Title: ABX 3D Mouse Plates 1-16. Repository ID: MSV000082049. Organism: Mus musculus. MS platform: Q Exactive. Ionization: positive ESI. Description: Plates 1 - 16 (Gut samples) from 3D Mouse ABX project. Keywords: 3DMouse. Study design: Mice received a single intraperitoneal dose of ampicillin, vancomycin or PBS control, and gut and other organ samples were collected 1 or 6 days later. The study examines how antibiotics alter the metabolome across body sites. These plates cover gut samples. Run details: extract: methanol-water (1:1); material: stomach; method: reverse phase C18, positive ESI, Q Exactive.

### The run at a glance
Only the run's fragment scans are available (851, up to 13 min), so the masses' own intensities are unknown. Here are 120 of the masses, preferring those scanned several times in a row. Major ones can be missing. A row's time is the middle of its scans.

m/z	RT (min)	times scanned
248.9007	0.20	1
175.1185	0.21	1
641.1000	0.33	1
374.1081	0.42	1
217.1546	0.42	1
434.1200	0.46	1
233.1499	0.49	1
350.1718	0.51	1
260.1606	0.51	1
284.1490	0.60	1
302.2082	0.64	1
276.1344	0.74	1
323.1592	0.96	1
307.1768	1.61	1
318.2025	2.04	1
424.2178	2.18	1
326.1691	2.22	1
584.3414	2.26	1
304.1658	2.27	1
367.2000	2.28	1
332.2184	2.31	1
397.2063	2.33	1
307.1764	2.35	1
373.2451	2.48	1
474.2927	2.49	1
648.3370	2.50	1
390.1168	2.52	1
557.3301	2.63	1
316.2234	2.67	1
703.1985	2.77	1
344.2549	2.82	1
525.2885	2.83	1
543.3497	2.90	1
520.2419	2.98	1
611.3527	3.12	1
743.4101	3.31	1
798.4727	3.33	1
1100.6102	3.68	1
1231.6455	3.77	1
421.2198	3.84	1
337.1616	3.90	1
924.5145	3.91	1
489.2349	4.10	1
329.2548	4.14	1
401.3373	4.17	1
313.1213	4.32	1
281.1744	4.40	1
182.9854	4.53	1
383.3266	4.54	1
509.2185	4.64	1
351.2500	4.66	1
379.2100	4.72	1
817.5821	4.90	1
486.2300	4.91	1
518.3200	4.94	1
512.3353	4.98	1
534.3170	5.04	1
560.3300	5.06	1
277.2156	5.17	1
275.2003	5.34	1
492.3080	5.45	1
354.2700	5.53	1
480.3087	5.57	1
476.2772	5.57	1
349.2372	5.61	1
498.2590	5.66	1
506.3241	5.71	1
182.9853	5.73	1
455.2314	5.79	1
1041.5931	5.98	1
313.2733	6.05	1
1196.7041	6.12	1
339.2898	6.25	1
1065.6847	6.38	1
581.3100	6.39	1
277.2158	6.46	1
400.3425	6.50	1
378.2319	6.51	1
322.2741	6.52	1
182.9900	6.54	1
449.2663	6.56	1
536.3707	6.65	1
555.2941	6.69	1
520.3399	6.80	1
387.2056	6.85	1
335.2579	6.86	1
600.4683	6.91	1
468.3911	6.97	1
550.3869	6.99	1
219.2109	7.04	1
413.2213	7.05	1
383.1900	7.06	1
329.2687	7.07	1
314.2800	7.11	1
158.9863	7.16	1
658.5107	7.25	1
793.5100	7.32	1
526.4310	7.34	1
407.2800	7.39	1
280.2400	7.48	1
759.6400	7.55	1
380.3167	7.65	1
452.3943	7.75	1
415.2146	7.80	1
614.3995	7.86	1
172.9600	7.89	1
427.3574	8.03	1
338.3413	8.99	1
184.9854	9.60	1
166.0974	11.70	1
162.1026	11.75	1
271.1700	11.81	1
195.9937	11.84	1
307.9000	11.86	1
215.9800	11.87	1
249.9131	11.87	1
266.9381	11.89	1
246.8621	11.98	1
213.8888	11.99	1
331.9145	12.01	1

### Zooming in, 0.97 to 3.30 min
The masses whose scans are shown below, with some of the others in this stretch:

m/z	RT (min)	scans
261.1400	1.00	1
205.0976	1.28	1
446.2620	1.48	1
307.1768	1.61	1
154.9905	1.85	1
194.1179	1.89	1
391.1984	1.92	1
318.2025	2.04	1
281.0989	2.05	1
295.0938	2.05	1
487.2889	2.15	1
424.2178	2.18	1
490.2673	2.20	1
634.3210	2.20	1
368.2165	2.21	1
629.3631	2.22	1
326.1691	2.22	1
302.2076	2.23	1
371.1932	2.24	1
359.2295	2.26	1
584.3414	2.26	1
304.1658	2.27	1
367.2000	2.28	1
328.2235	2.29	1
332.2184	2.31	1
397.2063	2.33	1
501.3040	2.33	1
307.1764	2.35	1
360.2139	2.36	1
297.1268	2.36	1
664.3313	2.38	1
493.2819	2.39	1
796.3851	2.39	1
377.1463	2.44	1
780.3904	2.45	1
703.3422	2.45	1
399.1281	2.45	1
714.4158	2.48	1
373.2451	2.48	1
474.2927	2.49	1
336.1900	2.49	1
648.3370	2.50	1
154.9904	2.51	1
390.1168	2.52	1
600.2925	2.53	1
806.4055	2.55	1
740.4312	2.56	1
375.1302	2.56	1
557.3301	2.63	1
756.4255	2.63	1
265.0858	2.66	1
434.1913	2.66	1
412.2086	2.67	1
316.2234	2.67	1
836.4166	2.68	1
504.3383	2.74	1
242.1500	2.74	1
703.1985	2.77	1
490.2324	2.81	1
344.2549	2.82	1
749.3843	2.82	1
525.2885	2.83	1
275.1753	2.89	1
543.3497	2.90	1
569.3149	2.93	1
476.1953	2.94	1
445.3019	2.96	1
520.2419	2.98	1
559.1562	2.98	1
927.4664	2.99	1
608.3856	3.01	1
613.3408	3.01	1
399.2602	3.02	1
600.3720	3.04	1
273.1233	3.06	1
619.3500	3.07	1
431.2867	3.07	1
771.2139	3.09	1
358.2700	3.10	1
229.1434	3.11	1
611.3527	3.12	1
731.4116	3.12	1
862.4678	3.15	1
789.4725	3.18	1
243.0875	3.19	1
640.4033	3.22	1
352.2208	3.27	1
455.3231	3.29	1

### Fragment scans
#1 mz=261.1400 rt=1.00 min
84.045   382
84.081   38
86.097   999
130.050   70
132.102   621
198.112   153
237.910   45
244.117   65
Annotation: Fragments with one fitting formula: 132.102 C6H14NO2+, 86.097 C5H12N+, 84.045 C4H6NO+.

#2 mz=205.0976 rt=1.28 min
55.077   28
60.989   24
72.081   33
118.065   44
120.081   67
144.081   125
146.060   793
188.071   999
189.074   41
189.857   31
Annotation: [M+H]+ of C11H12N2O2, probably Tryptophan, NC(Cc1c[nH]c2ccccc12)C(=O)O. (p = 0.83). Likely class: Indoles and derivatives.
Fragment ions: 118.065 C8H8N+ (*c1c[nH]c2ccccc12); 120.081 C8H10N+ (C3H3NO2 lost); 144.081 C10H10N+ (CH3NO2 lost); 146.060 C9H8NO+ (C2H5NO lost); 188.071 C11H10NO2+ (NH3 lost)
Ranked candidates for C11H12N2O2 [M+H]+: Tryptophan, NC(Cc1c[nH]c2ccccc12)C(=O)O, p=83%; other, p=17%

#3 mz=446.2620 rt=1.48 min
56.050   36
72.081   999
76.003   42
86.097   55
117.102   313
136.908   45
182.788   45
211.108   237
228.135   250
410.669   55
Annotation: Likely formula C19H35N5O7 ([M+H]+, ion C19H36N5O7+). (p = 0.77).
Fragment ions: 72.081 C4H10N+; 76.003 CH2NO3+; 86.097 C5H12N+; 117.102 C5H13N2O+; 211.108 C10H15N2O3+; 228.135 C10H18N3O3+

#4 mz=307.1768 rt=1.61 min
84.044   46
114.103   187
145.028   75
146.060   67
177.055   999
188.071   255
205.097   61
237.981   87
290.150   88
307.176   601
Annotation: [M+H]+ of C15H22N4O3; best candidate, uncertain: Feruloyl agmatine, COc1cc(C=CC(=O)NCCCCNC(=N)N)ccc1O. (p = 0.56). Likely class: Cinnamic acids and derivatives.
Fragment ions: 84.044 C4H6NO+; 114.103 C5H12N3+; 145.028 C9H5O2+; 146.060 C9H8NO+; 177.055 C10H9O3+; 188.071 C11H10NO2+; 205.097 C11H13N2O2+; 290.150 C15H20N3O3+ (NH3 lost); 307.176 C15H23N4O3+ (precursor)
Ranked candidates for C15H22N4O3 [M+H]+: Feruloyl agmatine, COc1cc(C=CC(=O)NCCCCNC(=N)N)ccc1O, p=56%; other, p=44%

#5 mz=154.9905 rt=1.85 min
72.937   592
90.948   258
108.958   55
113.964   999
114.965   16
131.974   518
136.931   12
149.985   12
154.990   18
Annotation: Likely inorganic or metal-containing ion. (p = 0.80)

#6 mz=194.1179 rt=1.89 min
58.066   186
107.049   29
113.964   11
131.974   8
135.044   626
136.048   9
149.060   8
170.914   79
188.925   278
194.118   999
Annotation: Tentatively (4-carboxyphenyl)methyl-trimethylazanium, C[N+](C)(C)Cc1ccc(C(=O)O)cc1 or a related isomer (C11H16NO2, [M]+). (p = 0.52). Likely class: Benzene and substituted derivatives.
Fragment ions: 58.066 C3H8N+; 107.049 C7H7O+ (C4H9NO lost); 135.044 C8H7O2+ (C3H9N lost); 194.118 C11H16NO2+ (precursor)
Ranked candidates for C11H16NO2 [M]+: (4-carboxyphenyl)methyl-trimethylazanium, C[N+](C)(C)Cc1ccc(C(=O)O)cc1, p=43%; (3-carboxyphenyl)methyl-trimethylazanium, C[N+](C)(C)Cc1cccc(C(=O)O)c1, p=3%; other, p=54%

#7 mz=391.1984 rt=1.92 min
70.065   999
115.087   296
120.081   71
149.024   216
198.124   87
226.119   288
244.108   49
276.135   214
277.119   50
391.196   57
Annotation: [M+H]+ of C19H26N4O5; probably Pro-Gln-Phe, NC(=O)CCC(NC(=O)C1CCCN1)C(=O)NC(Cc1ccccc1)C(=O)O or a near isomer. (p = 0.76). Likely class: Carboxylic acids and derivatives.
Fragment ions: 70.065 C4H8N+; 115.087 C5H11N2O+; 120.081 C8H10N+; 149.024 C8H5O3+; 198.124 C9H16N3O2+; 226.119 C10H16N3O3+; 244.108 C13H14N3O2+; 276.135 C14H18N3O3+; 277.119 C14H17N2O4+; 391.196 C19H27N4O5+ (precursor)

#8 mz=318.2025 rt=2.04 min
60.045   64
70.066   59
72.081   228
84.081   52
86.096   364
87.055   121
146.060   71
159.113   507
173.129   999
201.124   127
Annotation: Likely formula C14H27N3O5 ([M+H]+, ion C14H28N3O5+). (p = 0.97). Likely class: Carboxylic acids and derivatives.
Fragment ions: 60.045 C2H6NO+; 70.066 C4H8N+; 72.081 C4H10N+; 84.081 C5H10N+; 86.096 C5H12N+; 87.055 C3H7N2O+; 146.060 C9H8NO+; 159.113 C7H15N2O2+; 173.129 C8H17N2O2+; 201.124 C9H17N2O3+
Ranked candidates for C14H27N3O5 [M+H]+: Ser-Val-Ile, CCC(C)C(NC(=O)C(NC(=O)C(N)CO)C(C)C)C(=O)O, p=20%; Ser-Val-Leu, CC(C)CC(NC(=O)C(NC(=O)C(N)CO)C(C)C)C(=O)O, p=15%; Ser-Leu-Val, CC(C)CC(NC(=O)C(N)CO)C(=O)NC(C(=O)O)C(C)C, p=7%; other, p=58%

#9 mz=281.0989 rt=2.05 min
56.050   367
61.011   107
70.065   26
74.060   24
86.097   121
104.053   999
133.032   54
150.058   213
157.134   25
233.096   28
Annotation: Tentatively H-met-met-oh, CSCCC(N)C(=O)NC(CCSC)C(=O)O or a related isomer (C10H20N2O3S2, [M+H]+). (p = 0.52). Likely class: Carboxylic acids and derivatives.
Fragment ions: 56.050 C3H6N+; 61.011 C2H5S+; 86.097 C5H12N+; 104.053 C4H10NS+; 133.032 C5H9O2S+; 150.058 C5H12NO2S+
Ranked candidates for C10H20N2O3S2 [M+H]+: H-met-met-oh, CSCCC(N)C(=O)NC(CCSC)C(=O)O, p=43%; other, p=57%

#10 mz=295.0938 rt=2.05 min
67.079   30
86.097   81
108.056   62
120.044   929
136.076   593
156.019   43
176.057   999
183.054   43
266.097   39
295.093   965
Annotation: Composition C14H11N6O2+; not identified further. (p = 0.97). Likely class: Pteridines and derivatives.
Fragment ions: 108.056 C5H6N3+; 120.044 C7H6NO+; 176.057 C7H6N5O+; 295.093 C14H11N6O2+ (precursor)

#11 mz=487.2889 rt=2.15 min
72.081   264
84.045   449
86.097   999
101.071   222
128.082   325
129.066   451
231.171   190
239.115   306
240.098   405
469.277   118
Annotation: Likely formula C21H38N6O7 ([M+H]+, ion C21H39N6O7+). (p = 0.89). Likely class: Polypeptides.
Fragment ions: 72.081 C4H10N+; 84.045 C4H6NO+; 86.097 C5H12N+; 101.071 C4H9N2O+; 128.082 C5H10N3O+; 129.066 C5H9N2O2+; 231.171 C11H23N2O3+; 239.115 C10H15N4O3+; 240.098 C10H14N3O4+; 469.277 C21H37N6O6+ (H2O lost)
Ranked candidates for C21H38N6O7 [M+H]+: CC(C)CC(NC(=O)C(CCC(N)=O)NC(=O)C(N)CCC(N)=O)C(=O)NC(C(=O)O)C(C)C (in silico), p=12%; other, p=88%

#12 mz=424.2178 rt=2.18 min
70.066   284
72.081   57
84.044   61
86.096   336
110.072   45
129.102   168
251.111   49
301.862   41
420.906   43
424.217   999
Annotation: Likely formula C17H31N5O6 ([M+Na]+, ion C17H31N5NaO6+). Another ion of the same compound would help confirm this. (p = 0.81).
Fragment ions: 70.066 C4H8N+; 72.081 C4H10N+; 84.044 C4H6NO+; 86.096 C5H12N+; 110.072 C5H8N3+; 129.102 C6H13N2O+; 251.111 C9H16N4NaO3+; 424.217 C17H31N5NaO6+ (precursor)

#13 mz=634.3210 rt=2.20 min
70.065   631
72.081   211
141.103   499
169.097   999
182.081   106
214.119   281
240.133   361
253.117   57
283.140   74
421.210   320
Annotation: Likely formula C29H43N7O9 ([M+H]+, ion C29H44N7O9+). (p = 0.88). Likely class: Polypeptides.
Fragment ions: 70.065 C4H8N+; 72.081 C4H10N+; 141.103 C7H13N2O+; 169.097 C8H13N2O2+; 182.081 C9H12NO3+; 214.119 C9H16N3O3+; 421.210 C20H29N4O6+
Ranked candidates for C29H43N7O9 [M+H]+: CC(NC(=O)C(C)NC(=O)C1CCCN1C(=O)C(CC(N)=O)NC(=O)C(N)C(C)C)C(=O)NC(Cc1ccc(O)cc1)C(=O)O (in silico), p=17%; other, p=83%

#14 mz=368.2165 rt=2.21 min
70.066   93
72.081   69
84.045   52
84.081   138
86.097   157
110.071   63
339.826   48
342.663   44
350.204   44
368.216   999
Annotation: Formula candidates: C18H30N3O5+, score 0.56. If right, neutral C18H29N3O5, [M+H]+. If C18H30N3O5+: fragments: 110.071 C5H8N3+, 86.097 C5H12N+, 84.081 C5H10N+, 84.045 C4H6NO+, 72.081 C4H10N+, 70.066 C4H8N+.

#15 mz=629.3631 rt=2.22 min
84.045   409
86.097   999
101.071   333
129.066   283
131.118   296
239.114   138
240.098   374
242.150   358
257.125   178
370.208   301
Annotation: Likely formula C27H48N8O9 ([M+H]+, ion C27H49N8O9+). (p = 0.88). Likely class: Polypeptides.
Fragment ions: 84.045 C4H6NO+; 86.097 C5H12N+; 101.071 C4H9N2O+; 129.066 C5H9N2O2+; 131.118 C6H15N2O+; 239.114 C10H15N4O3+; 240.098 C10H14N3O4+; 242.150 C11H20N3O3+

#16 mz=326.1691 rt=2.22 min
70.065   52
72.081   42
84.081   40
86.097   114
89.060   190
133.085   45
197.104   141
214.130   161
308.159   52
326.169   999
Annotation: Likely formula C13H25N3O5 ([M+Na]+, ion C13H25N3NaO5+). (p = 0.85). Likely class: Polypeptides. Another ion of the same compound would help confirm this.
Fragment ions: 70.065 C4H8N+; 72.081 C4H10N+; 84.081 C5H10N+; 86.097 C5H12N+; 89.060 C4H9O2+; 133.085 C6H13O3+; 308.159 C13H23N3NaO4+ (H2O lost); 326.169 C13H25N3NaO5+ (precursor)

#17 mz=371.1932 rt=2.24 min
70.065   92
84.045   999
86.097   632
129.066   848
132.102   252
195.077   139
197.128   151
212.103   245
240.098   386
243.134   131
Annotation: Likely formula C16H26N4O6 ([M+H]+, ion C16H27N4O6+). (p = 0.82).
Fragment ions: 70.065 C4H8N+; 84.045 C4H6NO+; 86.097 C5H12N+; 129.066 C5H9N2O2+; 132.102 C6H14NO2+; 195.077 C9H11N2O3+; 197.128 C10H17N2O2+; 212.103 C9H14N3O3+; 240.098 C10H14N3O4+; 243.134 C11H19N2O4+
Ranked candidates for C16H26N4O6 [M+H]+: CC(C)CC(NC(=O)C(CCC(N)=O)NC(=O)C1CCC(=O)N1)C(=O)O (in silico), p=9%; CCC(C)C(NC(=O)C(CCC(N)=O)NC(=O)C1CCC(=O)N1)C(=O)O (in silico), p=3%; other, p=88%

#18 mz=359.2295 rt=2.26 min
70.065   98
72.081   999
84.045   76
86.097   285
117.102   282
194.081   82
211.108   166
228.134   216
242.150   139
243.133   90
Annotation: Tentatively Val-Gln-Ile, CCC(C)C(NC(=O)C(CCC(N)=O)NC(=O)C(N)C(C)C)C(=O)O or a related isomer (C16H30N4O5, [M+H]+). (p = 0.51). Likely class: Carboxylic acids and derivatives.
Fragment ions: 70.065 C4H8N+; 72.081 C4H10N+; 84.045 C4H6NO+; 86.097 C5H12N+; 117.102 C5H13N2O+; 194.081 C10H12NO3+; 211.108 C10H15N2O3+; 228.134 C10H18N3O3+; 242.150 C11H20N3O3+; 243.133 C11H19N2O4+
Ranked candidates for C16H30N4O5 [M+H]+: Val-Gln-Ile, CCC(C)C(NC(=O)C(CCC(N)=O)NC(=O)C(N)C(C)C)C(=O)O, p=16%; Val-Gln-Leu, CC(C)CC(NC(=O)C(CCC(N)=O)NC(=O)C(N)C(C)C)C(=O)O, p=13%; other, p=71%

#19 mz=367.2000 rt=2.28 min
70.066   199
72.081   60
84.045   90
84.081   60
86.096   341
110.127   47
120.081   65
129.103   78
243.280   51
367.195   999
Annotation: Formula candidates: C22H27N2O3+, score 0.14. Fragments with one fitting formula: 129.103 C6H13N2O+, 120.081 C8H10N+, 86.096 C5H12N+, 84.081 C5H10N+, 84.045 C4H6NO+, 72.081 C4H10N+, 70.066 C4H8N+.

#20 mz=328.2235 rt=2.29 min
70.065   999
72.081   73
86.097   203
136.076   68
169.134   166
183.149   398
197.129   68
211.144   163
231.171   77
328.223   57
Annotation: Likely formula C16H29N3O4 ([M+H]+, ion C16H30N3O4+). (p = 0.94).
Fragment ions: 70.065 C4H8N+; 72.081 C4H10N+; 86.097 C5H12N+; 136.076 C8H10NO+; 169.134 C9H17N2O+; 183.149 C10H19N2O+; 197.129 C10H17N2O2+; 211.144 C11H19N2O2+; 231.171 C11H23N2O3+ (C5H7NO lost); 328.223 C16H30N3O4+ (precursor)
Ranked candidates for C16H29N3O4 [M+H]+: Ile-Pro-Val, CCC(C)C(N)C(=O)N1CCCC1C(=O)NC(C(=O)O)C(C)C, p=28%; Leu-Pro-Val, CC(C)CC(N)C(=O)N1CCCC1C(=O)NC(C(=O)O)C(C)C, p=10%; CCC(C)C(NC(=O)C1CCCN1C(=O)C(N)C(C)C)C(=O)O, p=3%; other, p=59%

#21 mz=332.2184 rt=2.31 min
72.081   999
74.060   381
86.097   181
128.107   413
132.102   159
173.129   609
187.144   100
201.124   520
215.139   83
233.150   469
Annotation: Likely formula C15H29N3O5 ([M+H]+, ion C15H30N3O5+). (p = 0.99). Likely class: Polypeptides.
Fragment ions: 72.081 C4H10N+; 74.060 C3H8NO+; 86.097 C5H12N+; 128.107 C7H14NO+; 132.102 C6H14NO2+; 173.129 C8H17N2O2+; 187.144 C9H19N2O2+; 201.124 C9H17N2O3+; 215.139 C10H19N2O3+; 233.150 C10H21N2O4+ (C5H9NO lost)
Ranked candidates for C15H29N3O5 [M+H]+: Val-Thr-Leu, CC(C)CC(NC(=O)C(NC(=O)C(N)C(C)C)C(C)O)C(=O)O, p=16%; Val-Thr-Ile, CCC(C)C(NC(=O)C(NC(=O)C(N)C(C)C)C(C)O)C(=O)O, p=6%; other, p=78%

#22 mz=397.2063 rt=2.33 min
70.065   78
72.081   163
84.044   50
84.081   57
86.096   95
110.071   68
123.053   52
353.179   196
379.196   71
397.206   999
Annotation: Best ion formula, uncertain: C16H30N4NaO6+. (p = 0.62).
Fragment ions: 70.065 C4H8N+; 72.081 C4H10N+; 84.044 C4H6NO+; 84.081 C5H10N+; 86.096 C5H12N+; 110.071 C5H8N3+; 123.053 C4H8N2NaO+; 353.179 C14H26N4NaO5+ (C2H4O lost); 379.196 C16H28N4NaO5+ (H2O lost); 397.206 C16H30N4NaO6+ (precursor)

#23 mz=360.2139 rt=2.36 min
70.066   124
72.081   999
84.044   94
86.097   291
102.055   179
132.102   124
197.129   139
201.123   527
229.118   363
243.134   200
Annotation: Likely formula C16H29N3O6 ([M+H]+, ion C16H30N3O6+). (p = 0.98).
Fragment ions: 70.066 C4H8N+; 72.081 C4H10N+; 84.044 C4H6NO+; 86.097 C5H12N+; 102.055 C4H8NO2+; 132.102 C6H14NO2+; 197.129 C10H17N2O2+; 201.123 C9H17N2O3+; 229.118 C10H17N2O4+; 243.134 C11H19N2O4+
Ranked candidates for C16H29N3O6 [M+H]+: Val-Glu-Ile, CCC(C)C(NC(=O)C(CCC(=O)O)NC(=O)C(N)C(C)C)C(=O)O, p=7%; Glu-Val-Ile, CCC(C)C(NC(=O)C(NC(=O)C(N)CCC(=O)O)C(C)C)C(=O)O, p=3%; other, p=90%

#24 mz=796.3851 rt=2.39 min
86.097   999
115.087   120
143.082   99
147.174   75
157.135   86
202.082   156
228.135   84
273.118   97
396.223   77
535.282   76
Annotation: Fragments with one fitting formula: 143.082 C6H11N2O2+, 115.087 C5H11N2O+, 86.097 C5H12N+.

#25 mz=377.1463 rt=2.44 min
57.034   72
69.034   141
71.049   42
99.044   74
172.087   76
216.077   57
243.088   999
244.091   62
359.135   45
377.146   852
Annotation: [M+H]+, C17H20N4O6, Cc1cc2nc3c(=O)[nH]c(=O)nc-3n(CC(O)C(O)C(O)CO)c2cc1C, Riboflavin [level 2]. (Organoheterocyclic compounds / Pteridines and derivatives).
Fragment ions: 57.034 C3H5O+; 69.034 C4H5O+; 71.049 C4H7O+; 99.044 C5H7O2+; 172.087 C10H10N3+; 216.077 C11H10N3O2+; 359.135 C17H19N4O5+ (H2O lost); 377.146 C17H21N4O6+ (precursor)

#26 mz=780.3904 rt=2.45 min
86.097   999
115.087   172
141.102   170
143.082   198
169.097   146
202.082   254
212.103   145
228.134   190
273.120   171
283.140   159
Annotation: Best ion formula, uncertain: C34H54N9O12+. (p = 0.58).
Fragment ions: 86.097 C5H12N+; 115.087 C5H11N2O+; 141.102 C7H13N2O+; 143.082 C6H11N2O2+; 169.097 C8H13N2O2+; 202.082 C7H12N3O4+; 212.103 C9H14N3O3+; 228.134 C10H18N3O3+

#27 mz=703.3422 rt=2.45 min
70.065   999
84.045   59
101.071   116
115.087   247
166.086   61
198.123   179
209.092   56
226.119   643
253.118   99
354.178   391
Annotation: Fragments with one fitting formula: 115.087 C5H11N2O+, 101.071 C4H9N2O+, 84.045 C4H6NO+, 70.065 C4H8N+.

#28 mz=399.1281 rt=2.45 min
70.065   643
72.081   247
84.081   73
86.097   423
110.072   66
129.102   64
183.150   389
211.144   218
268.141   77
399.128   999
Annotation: Comes out with scan 25, and the two masses fit one molecule, C17H20N4O6, as [M+H]+ there and [M+Na]+ here. [M+Na]+ of C17H20N4O6, probably Riboflavin, Cc1cc2nc3c(=O)[nH]c(=O)nc-3n(CC(O)C(O)C(O)CO)c2cc1C. (p = 0.75).
Fragment ions: 70.065 C4H8N+; 72.081 C4H10N+; 84.081 C5H10N+; 86.097 C5H12N+; 110.072 C5H8N3+; 129.102 C6H13N2O+; 399.128 C17H20N4NaO6+ (precursor)
Ranked candidates for C17H20N4O6 [M+Na]+: Riboflavin, Cc1cc2nc3c(=O)[nH]c(=O)nc-3n(CC(O)C(O)C(O)CO)c2cc1C, p=75%; other, p=25%

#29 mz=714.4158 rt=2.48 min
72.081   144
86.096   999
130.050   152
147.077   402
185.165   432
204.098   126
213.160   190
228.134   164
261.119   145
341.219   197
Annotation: Best ion formula, uncertain: C31H56N9O10+. (p = 0.69).
Fragment ions: 72.081 C4H10N+; 86.096 C5H12N+; 130.050 C5H8NO3+; 147.077 C5H11N2O3+; 185.165 C10H21N2O+; 204.098 C7H14N3O4+; 213.160 C11H21N2O2+; 228.134 C10H18N3O3+; 261.119 C9H17N4O5+

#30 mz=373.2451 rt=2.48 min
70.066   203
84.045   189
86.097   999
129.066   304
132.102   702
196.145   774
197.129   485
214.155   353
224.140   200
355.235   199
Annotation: Likely formula C17H32N4O5 ([M+H]+, ion C17H33N4O5+). (p = 0.99).
Fragment ions: 70.066 C4H8N+; 84.045 C4H6NO+; 86.097 C5H12N+; 129.066 C5H9N2O2+; 132.102 C6H14NO2+; 196.145 C10H18N3O+; 197.129 C10H17N2O2+; 214.155 C10H20N3O2+; 224.140 C11H18N3O2+; 355.235 C17H31N4O4+ (H2O lost)
Ranked candidates for C17H32N4O5 [M+H]+: Gln-Ile-Leu, CCC(C)C(NC(=O)C(N)CCC(N)=O)C(=O)NC(CC(C)C)C(=O)O, p=8%; Gln-Leu-Ile, CCC(C)C(NC(=O)C(CC(C)C)NC(=O)C(N)CCC(N)=O)C(=O)O, p=5%; Gln-Leu-Leu, CC(C)CC(NC(=O)C(CC(C)C)NC(=O)C(N)CCC(N)=O)C(=O)O, p=5%; other, p=82%

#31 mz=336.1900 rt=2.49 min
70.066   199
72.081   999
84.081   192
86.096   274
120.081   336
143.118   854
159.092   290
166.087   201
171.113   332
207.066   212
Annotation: Tentatively Ala-Val-Phe, CC(N)C(=O)NC(C(=O)NC(Cc1ccccc1)C(=O)O)C(C)C or a related isomer (C17H25N3O4, [M+H]+). (p = 0.53). Likely class: Polypeptides.
Fragment ions: 70.066 C4H8N+; 72.081 C4H10N+; 84.081 C5H10N+; 86.096 C5H12N+; 120.081 C8H10N+; 143.118 C7H15N2O+; 159.092 C10H11N2+; 166.087 C9H12NO2+; 171.113 C8H15N2O2+; 207.066 C11H11O4+
Ranked candidates for C17H25N3O4 [M+H]+: Ala-Val-Phe, CC(N)C(=O)NC(C(=O)NC(Cc1ccccc1)C(=O)O)C(C)C, p=25%; Val-Ala-Phe, CC(NC(=O)C(N)C(C)C)C(=O)NC(Cc1ccccc1)C(=O)O, p=7%; other, p=68%

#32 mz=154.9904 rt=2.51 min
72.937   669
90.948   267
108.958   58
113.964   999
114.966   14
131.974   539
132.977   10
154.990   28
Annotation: Likely inorganic or metal-containing ion. (p = 0.80)

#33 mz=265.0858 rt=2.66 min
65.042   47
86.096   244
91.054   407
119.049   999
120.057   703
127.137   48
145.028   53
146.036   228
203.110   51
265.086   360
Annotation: Formula candidates: C12H14ClN4O+, score 0.11. Fragments with one fitting formula: 91.054 C7H7+, 86.096 C5H12N+.

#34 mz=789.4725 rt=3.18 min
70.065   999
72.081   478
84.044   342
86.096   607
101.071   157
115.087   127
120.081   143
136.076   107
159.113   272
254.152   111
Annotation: Fragments with one fitting formula: 159.113 C7H15N2O2+, 136.076 C8H10NO+, 120.081 C8H10N+, 115.087 C5H11N2O+, 101.071 C4H9N2O+, 86.096 C5H12N+, 84.044 C4H6NO+, 72.081 C4H10N+, 70.065 C4H8N+.

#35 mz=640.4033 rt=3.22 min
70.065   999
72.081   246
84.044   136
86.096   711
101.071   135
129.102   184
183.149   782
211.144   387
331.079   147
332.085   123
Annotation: Likely formula C30H53N7O8 ([M+H]+, ion C30H54N7O8+). (p = 0.92).
Fragment ions: 70.065 C4H8N+; 72.081 C4H10N+; 84.044 C4H6NO+; 86.096 C5H12N+; 101.071 C4H9N2O+; 129.102 C6H13N2O+; 183.149 C10H19N2O+; 211.144 C11H19N2O2+; 331.079 C13H11N6O5+; 332.085 C10H14N5O8+

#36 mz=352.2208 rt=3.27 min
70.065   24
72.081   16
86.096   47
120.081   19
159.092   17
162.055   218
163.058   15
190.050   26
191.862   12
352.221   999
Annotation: Likely formula C16H31N3O4 ([M+Na]+, ion C16H31N3NaO4+). (p = 0.91). Likely class: Polypeptides. Another ion of the same compound would help confirm this.
Fragment ions: 70.065 C4H8N+; 72.081 C4H10N+; 86.096 C5H12N+; 120.081 C8H10N+; 159.092 C10H11N2+; 162.055 C9H8NO2+; 352.221 C16H31N3NaO4+ (precursor)

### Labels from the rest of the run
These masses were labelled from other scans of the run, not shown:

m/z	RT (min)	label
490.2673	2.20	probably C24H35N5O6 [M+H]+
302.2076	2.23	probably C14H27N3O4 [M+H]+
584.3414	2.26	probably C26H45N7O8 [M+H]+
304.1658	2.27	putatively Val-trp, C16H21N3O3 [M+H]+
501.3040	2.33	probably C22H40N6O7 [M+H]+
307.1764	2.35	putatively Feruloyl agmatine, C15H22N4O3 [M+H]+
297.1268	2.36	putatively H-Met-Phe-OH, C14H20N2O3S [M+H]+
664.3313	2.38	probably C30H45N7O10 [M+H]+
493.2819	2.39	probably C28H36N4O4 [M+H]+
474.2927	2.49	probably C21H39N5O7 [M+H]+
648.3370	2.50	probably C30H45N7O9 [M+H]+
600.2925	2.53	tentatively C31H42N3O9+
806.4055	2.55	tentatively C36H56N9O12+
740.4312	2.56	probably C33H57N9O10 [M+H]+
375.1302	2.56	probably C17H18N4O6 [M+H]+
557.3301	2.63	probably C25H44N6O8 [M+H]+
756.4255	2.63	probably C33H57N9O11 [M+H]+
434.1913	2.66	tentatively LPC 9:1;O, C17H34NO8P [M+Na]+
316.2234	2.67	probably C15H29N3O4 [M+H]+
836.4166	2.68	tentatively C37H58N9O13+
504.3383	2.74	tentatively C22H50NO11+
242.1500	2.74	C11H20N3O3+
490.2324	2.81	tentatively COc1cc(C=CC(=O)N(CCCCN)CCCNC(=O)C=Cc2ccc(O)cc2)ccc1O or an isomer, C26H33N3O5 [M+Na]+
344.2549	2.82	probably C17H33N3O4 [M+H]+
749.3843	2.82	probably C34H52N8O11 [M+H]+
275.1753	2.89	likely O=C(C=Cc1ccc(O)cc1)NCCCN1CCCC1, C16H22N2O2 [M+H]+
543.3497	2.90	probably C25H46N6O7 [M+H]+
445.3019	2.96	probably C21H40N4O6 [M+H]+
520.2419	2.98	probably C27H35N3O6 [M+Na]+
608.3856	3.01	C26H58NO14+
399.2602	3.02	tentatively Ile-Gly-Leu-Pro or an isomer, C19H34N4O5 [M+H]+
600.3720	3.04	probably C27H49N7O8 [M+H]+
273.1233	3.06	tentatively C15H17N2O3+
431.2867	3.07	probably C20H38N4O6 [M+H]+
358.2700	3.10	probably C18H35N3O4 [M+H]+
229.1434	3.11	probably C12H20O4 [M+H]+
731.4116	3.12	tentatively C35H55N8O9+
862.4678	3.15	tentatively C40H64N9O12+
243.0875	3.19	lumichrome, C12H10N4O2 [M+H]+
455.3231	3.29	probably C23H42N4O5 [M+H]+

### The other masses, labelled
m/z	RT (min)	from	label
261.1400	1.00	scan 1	not assigned
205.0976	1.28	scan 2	likely Tryptophan, C11H12N2O2 [M+H]+
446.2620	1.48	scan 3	probably C19H35N5O7 [M+H]+
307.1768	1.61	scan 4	tentatively Feruloyl agmatine, C15H22N4O3 [M+H]+
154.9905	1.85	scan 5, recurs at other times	probably an inorganic or metal-containing ion (perhaps background, or a peak's tail)
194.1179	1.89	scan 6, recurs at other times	tentatively (4-carboxyphenyl)methyl-trimethylazanium or an isomer, C11H16NO2 [M]+, usually a lab contaminant (perhaps background, or a peak's tail)
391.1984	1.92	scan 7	likely Pro-Gln-Phe or an isomer, C19H26N4O5 [M+H]+
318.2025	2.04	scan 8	probably C14H27N3O5 [M+H]+
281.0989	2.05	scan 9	tentatively H-met-met-oh or an isomer, C10H20N2O3S2 [M+H]+
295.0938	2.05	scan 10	C14H11N6O2+
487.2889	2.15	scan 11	probably C21H38N6O7 [M+H]+
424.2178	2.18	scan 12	probably C17H31N5O6 [M+Na]+
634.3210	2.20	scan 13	probably C29H43N7O9 [M+H]+
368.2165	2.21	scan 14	not assigned
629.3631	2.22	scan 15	probably C27H48N8O9 [M+H]+
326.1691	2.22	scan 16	probably C13H25N3O5 [M+Na]+
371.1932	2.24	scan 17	probably C16H26N4O6 [M+H]+
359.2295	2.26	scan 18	tentatively Val-Gln-Ile or an isomer, C16H30N4O5 [M+H]+
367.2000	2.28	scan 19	not assigned
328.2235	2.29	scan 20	probably C16H29N3O4 [M+H]+
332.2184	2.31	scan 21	probably C15H29N3O5 [M+H]+
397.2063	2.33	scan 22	tentatively C16H30N4NaO6+
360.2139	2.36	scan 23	probably C16H29N3O6 [M+H]+
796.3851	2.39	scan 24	not assigned
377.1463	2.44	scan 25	putatively Riboflavin, C17H20N4O6 [M+H]+
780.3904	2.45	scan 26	tentatively C34H54N9O12+
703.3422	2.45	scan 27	not assigned
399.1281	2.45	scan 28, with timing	probably [M+Na]+ of the molecule that gives 377.1463 (putatively Riboflavin)
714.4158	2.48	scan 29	tentatively C31H56N9O10+
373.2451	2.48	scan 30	probably C17H32N4O5 [M+H]+
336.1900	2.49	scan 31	tentatively Ala-Val-Phe or an isomer, C17H25N3O4 [M+H]+
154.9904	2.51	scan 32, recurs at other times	probably an inorganic or metal-containing ion (perhaps background, or a peak's tail)
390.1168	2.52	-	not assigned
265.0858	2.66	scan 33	not assigned
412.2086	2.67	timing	probably [M+H]+ of the molecule that gives 434.1913 (tentatively LPC 9:1;O)
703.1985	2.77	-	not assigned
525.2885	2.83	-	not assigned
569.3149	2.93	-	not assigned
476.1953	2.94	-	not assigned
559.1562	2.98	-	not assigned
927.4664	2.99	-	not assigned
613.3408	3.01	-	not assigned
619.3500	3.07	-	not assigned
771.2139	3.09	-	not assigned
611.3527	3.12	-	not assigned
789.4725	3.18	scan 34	not assigned
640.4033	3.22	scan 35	probably C30H53N7O8 [M+H]+
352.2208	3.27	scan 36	probably C16H31N3O4 [M+Na]+

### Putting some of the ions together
- At 2.44 min, 2 masses probably come from one molecule, putatively Riboflavin (C17H20N4O6): 377.1463 [M+H]+ and 399.1281 [M+Na]+.
- At 2.66 min, 2 masses probably come from one molecule, tentatively LPC 9:1;O (C17H34NO8P): 434.1913 [M+Na]+ and 412.2086 [M+H]+.